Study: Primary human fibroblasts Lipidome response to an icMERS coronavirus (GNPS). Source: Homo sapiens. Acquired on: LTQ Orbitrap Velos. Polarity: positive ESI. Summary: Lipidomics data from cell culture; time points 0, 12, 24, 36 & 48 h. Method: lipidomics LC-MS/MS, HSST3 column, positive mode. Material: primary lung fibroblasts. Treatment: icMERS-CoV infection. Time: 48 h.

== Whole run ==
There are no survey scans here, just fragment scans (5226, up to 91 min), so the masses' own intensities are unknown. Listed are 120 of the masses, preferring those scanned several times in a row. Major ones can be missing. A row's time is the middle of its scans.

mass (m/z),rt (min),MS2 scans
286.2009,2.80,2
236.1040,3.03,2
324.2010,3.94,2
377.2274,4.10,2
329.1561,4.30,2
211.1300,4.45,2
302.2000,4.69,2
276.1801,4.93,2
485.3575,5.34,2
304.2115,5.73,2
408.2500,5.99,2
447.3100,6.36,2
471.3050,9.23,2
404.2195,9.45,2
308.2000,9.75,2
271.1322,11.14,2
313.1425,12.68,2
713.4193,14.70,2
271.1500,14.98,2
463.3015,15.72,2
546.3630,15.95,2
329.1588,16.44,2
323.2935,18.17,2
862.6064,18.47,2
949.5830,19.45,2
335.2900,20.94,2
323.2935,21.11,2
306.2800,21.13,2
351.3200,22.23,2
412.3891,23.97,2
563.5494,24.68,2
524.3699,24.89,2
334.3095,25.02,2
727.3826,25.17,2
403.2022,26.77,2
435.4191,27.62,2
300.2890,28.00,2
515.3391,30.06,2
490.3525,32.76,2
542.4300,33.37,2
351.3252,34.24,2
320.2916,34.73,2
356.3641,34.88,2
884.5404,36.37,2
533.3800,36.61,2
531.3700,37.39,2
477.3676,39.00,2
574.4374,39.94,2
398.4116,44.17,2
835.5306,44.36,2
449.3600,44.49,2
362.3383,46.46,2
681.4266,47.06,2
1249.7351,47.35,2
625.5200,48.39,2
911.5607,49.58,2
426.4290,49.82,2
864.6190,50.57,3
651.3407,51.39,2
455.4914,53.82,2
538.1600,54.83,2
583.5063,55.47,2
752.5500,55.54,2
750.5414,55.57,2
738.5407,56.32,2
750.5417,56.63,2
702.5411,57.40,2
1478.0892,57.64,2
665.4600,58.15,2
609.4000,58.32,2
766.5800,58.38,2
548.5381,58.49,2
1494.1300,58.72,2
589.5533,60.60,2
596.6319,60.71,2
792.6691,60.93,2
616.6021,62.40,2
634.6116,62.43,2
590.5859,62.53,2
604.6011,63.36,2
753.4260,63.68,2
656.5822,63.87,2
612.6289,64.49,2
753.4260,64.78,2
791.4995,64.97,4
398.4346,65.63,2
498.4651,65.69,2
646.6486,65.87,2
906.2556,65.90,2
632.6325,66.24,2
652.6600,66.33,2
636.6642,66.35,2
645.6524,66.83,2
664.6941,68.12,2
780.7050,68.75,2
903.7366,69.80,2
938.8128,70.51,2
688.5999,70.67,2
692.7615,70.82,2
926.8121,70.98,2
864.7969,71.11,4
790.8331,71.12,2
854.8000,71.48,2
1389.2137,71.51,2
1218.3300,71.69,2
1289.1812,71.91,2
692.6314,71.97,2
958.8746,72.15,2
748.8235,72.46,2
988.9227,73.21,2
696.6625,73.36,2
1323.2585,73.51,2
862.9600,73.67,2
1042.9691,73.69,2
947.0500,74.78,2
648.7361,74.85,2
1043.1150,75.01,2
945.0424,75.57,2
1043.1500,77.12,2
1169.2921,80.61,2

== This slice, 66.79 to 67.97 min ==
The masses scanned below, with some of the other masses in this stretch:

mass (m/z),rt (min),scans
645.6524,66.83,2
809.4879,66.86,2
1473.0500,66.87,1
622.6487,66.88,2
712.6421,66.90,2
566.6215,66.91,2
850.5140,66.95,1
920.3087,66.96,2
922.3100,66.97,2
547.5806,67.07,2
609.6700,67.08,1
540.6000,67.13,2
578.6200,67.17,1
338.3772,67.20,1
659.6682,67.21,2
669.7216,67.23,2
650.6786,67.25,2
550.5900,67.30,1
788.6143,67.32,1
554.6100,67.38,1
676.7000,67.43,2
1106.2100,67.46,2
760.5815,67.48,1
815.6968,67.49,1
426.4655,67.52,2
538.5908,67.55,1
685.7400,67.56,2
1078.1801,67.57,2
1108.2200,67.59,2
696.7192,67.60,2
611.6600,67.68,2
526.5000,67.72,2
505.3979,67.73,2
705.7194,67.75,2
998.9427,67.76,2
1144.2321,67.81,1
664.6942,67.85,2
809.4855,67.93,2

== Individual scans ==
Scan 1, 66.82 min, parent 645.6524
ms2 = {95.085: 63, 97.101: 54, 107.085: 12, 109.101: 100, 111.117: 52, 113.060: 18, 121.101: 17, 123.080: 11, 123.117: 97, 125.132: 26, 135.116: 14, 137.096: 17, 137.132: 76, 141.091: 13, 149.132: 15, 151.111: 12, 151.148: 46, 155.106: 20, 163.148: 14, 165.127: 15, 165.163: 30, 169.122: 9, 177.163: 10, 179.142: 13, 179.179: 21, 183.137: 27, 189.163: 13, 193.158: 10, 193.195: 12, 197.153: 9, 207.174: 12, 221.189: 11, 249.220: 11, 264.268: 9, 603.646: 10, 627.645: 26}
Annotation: Tentative composition C44H85O2+. Estimated probability 0.64.
Peak assignments:
  95.085 = C7H11+
  97.101 = C7H13+
  107.085 = C8H11+
  109.101 = C8H13+
  111.117 = C8H15+
  113.060 = C6H9O2+
  121.101 = C9H13+
  123.080 = C8H11O+
  123.117 = C9H15+
  125.132 = C9H17+
  135.116 = C10H15+
  137.096 = C9H13O+
  137.132 = C10H17+
  141.091 = C8H13O2+
  149.132 = C11H17+
  151.111 = C10H15O+
  151.148 = C11H19+
  155.106 = C9H15O2+
  163.148 = C12H19+
  165.127 = C11H17O+
  165.163 = C12H21+
  169.122 = C10H17O2+
  177.163 = C13H21+
  179.142 = C12H19O+
  179.179 = C13H23+
  183.137 = C11H19O2+
  189.163 = C14H21+
  193.158 = C13H21O+
  193.195 = C14H25+
  197.153 = C12H21O2+
  207.174 = C14H23O+
  221.189 = C15H25O+
  249.220 = C17H29O+
  603.646 = C42H83O+ loss of C2H2O
  627.645 = C44H83O+ loss of H2O

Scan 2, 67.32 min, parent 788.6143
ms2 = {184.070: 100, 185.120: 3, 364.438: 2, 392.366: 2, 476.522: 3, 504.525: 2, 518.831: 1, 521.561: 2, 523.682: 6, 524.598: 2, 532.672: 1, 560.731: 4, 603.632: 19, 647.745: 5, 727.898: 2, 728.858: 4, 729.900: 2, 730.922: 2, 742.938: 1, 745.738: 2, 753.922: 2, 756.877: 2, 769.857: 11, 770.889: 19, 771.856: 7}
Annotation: Tentative composition C44H87NO8P+.

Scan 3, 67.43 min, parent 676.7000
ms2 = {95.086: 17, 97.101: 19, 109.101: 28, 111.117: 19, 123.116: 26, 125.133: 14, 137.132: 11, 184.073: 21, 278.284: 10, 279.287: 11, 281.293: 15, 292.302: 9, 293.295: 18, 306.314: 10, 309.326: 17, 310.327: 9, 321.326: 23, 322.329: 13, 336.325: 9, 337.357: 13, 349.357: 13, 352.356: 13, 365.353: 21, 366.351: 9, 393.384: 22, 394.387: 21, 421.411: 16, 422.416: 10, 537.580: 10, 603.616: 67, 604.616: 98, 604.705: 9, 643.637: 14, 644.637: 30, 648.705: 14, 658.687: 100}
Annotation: Mass differences fit CO to 648.705. Small ions: 137.132 C10H17+, 125.133 C9H17+, 123.116 C9H15+, 111.117 C8H15+, 109.101 C8H13+, 97.101 C7H13+, 95.086 C7H11+.

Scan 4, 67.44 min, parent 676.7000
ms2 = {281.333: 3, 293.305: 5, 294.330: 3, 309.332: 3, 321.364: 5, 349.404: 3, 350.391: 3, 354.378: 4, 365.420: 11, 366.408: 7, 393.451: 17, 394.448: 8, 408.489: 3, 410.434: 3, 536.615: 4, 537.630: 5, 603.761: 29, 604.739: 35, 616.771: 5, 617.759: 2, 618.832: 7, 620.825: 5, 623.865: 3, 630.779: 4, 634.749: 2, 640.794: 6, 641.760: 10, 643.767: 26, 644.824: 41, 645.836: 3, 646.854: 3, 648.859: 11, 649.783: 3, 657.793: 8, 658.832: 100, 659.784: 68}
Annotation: Reads as inorganic or metal-containing ion. Estimated probability 0.65.

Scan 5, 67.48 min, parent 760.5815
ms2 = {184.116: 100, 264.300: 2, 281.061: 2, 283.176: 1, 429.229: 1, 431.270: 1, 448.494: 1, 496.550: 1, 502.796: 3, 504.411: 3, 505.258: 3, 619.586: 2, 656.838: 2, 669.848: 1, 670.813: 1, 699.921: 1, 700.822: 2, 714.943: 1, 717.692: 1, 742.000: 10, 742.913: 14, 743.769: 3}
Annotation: Tentative composition C42H83NO8P+. A better scan would help confirm this. Some main peaks are unassigned, so the spectrum may be mixed.

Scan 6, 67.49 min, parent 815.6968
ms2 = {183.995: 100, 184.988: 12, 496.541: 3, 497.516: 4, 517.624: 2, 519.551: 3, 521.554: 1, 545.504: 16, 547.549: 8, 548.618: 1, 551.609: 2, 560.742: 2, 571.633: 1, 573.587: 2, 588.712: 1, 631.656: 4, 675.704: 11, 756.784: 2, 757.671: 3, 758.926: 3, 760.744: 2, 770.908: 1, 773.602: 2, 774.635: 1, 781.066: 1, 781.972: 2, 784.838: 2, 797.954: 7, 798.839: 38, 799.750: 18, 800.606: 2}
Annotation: Tentative composition C47H96N2O6P+.

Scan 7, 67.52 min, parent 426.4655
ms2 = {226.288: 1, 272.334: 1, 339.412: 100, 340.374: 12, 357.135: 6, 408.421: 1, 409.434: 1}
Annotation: Tentative composition C28H60NO+. Some main peaks are unassigned, so the spectrum may be mixed.

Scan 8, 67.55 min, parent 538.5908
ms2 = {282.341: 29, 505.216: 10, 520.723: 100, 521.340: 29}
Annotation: Tentative composition C36H76NO+.

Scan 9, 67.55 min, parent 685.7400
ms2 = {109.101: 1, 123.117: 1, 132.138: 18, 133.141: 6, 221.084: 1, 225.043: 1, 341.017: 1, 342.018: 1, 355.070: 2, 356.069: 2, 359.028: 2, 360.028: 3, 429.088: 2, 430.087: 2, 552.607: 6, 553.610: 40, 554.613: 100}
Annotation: Reads as inorganic or metal-containing ion. A better scan would help confirm this. Estimated probability 0.56.

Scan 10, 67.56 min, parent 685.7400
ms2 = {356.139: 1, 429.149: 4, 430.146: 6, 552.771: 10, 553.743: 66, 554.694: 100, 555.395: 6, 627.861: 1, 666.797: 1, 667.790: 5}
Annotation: Reads as inorganic or metal-containing ion. A better scan would help confirm this. Estimated probability 0.70.

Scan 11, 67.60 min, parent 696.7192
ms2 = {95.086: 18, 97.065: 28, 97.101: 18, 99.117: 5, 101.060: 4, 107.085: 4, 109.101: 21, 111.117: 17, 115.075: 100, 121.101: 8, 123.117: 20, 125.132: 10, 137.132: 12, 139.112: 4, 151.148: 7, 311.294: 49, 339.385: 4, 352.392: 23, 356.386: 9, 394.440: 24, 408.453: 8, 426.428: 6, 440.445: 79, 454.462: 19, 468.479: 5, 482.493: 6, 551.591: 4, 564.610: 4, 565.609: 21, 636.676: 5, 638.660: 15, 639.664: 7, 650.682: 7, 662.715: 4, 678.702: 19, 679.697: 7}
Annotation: Ranked ion formulas (unconfirmed): C45H94NO3+ 0.53. Assuming C45H94NO3+: fragment formulas: 679.697 C45H91O3+, 650.682 C43H88NO2+, 564.610 C38H78NO+, 482.493 C31H64NO2+, 468.479 C30H62NO2+, 454.462 C29H60NO2+, 440.445 C28H58NO2+, 426.428 C27H56NO2+, 394.440 C27H56N+, 356.386 C23H50NO+, 352.392 C24H50N+, 311.294 C20H39O2+, 151.148 C11H19+, 137.132 C10H17+, 125.132 C9H17+, 123.117 C9H15+, 121.101 C9H13+, 115.075 C6H11O2+, 111.117 C8H15+, 109.101 C8H13+, 107.085 C8H11+, 99.117 C7H15+, 97.101 C7H13+, 97.065 C6H9O+, 95.086 C7H11+.

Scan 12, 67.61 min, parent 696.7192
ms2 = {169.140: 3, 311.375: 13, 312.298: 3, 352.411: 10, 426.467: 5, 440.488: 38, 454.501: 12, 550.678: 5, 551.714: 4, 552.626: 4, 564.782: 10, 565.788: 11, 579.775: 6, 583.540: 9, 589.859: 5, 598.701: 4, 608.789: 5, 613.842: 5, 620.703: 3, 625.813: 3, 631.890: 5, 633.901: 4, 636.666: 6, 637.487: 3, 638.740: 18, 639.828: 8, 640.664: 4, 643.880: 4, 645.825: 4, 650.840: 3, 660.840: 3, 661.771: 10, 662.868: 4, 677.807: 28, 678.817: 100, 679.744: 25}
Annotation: Reads as inorganic or metal-containing ion. Estimated probability 0.65.

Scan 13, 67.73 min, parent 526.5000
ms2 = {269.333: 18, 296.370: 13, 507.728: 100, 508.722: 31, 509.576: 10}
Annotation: Reads as inorganic or metal-containing ion. Estimated probability 0.65.

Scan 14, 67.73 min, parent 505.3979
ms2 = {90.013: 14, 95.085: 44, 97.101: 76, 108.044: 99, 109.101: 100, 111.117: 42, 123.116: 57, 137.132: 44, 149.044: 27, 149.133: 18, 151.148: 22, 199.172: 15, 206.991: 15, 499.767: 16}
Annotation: Ranked ion formulas (unconfirmed): C30H53N2O4+ 0.79. If right, neutral C30H52N2O4, [M+H]+. Assuming C30H53N2O4+: fragments: 151.148 C11H19+, 149.133 C11H17+, 137.132 C10H17+, 123.116 C9H15+, 111.117 C8H15+, 109.101 C8H13+, 108.044 C6H6NO+, 97.101 C7H13+, 95.085 C7H11+.

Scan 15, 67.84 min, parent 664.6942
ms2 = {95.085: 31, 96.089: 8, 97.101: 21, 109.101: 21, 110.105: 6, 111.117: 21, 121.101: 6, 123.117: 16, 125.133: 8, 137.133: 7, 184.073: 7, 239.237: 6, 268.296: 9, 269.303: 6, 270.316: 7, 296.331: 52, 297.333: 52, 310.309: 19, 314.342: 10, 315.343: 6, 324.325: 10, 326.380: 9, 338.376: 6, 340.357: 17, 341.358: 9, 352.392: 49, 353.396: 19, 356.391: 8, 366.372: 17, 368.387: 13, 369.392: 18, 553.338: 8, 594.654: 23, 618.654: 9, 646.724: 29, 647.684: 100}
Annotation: Tentative composition C44H90NO2+. A better scan would help confirm this. Estimated probability 0.81.
Peak assignments:
  95.085 = C7H11+
  97.101 = C7H13+
  109.101 = C8H13+
  111.117 = C8H15+
  121.101 = C9H13+
  123.117 = C9H15+
  125.133 = C9H17+
  137.133 = C10H17+
  239.237 = C16H31O+
  270.316 = C18H40N+
  296.331 = C20H42N+
  310.309 = C20H40NO+
  314.342 = C20H44NO+
  324.325 = C21H42NO+
  338.376 = C23H48N+
  340.357 = C22H46NO+
  352.392 = C24H50N+
  366.372 = C24H48NO+
  368.387 = C24H50NO+
  594.654 = C40H84NO+ loss of C4H6O
  618.654 = C42H84NO+ loss of C2H6O

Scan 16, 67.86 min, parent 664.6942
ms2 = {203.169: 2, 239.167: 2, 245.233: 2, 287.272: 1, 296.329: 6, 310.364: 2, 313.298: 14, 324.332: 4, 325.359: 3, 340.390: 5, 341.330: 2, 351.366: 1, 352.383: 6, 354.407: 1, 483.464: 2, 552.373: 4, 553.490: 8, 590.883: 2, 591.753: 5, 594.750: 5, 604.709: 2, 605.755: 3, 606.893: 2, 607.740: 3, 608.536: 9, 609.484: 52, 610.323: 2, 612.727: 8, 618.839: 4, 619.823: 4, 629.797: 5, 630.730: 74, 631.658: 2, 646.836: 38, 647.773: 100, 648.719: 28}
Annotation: Tentative composition C44H90NO2+. Some main peaks are unassigned, so the spectrum may be mixed.

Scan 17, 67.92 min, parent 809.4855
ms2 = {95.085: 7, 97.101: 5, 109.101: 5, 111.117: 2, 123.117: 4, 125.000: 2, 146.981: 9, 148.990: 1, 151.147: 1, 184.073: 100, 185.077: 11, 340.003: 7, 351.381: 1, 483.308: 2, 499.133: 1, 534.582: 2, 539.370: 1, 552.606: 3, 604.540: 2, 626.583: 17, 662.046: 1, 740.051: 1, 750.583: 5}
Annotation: Small ions: 97.101 C7H13+, 95.085 C7H11+.

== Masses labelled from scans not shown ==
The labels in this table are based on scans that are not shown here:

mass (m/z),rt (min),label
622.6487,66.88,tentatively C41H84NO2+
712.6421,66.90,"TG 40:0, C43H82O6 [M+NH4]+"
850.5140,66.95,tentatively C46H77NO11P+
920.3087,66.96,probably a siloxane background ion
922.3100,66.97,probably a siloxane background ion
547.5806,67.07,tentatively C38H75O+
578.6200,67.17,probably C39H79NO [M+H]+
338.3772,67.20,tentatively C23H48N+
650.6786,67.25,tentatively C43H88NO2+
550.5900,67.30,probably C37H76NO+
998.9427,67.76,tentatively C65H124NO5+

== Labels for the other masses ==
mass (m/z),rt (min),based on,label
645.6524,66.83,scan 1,tentatively C44H85O2+
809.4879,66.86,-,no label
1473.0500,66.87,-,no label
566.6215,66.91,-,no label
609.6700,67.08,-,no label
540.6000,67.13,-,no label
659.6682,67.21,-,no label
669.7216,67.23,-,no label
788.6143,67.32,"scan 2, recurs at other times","tentatively C44H87NO8P+ (perhaps background, or a peak's tail)"
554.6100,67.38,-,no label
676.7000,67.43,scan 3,no label
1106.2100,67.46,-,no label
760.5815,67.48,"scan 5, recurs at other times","tentatively C42H83NO8P+ (the spectrum may be mixed) (perhaps background, or a peak's tail)"
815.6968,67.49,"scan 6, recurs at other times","tentatively C47H96N2O6P+ (perhaps background, or a peak's tail)"
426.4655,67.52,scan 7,tentatively C28H60NO+ (the spectrum may be mixed)
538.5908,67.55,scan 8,tentatively C36H76NO+
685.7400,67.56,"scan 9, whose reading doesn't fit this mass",no label
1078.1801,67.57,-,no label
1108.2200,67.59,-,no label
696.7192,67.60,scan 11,no label
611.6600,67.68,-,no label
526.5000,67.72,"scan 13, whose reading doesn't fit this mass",no label
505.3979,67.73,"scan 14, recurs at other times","no label (perhaps background, or a peak's tail)"
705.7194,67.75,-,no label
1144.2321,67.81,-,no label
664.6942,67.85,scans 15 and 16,tentatively C44H90NO2+
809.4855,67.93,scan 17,no label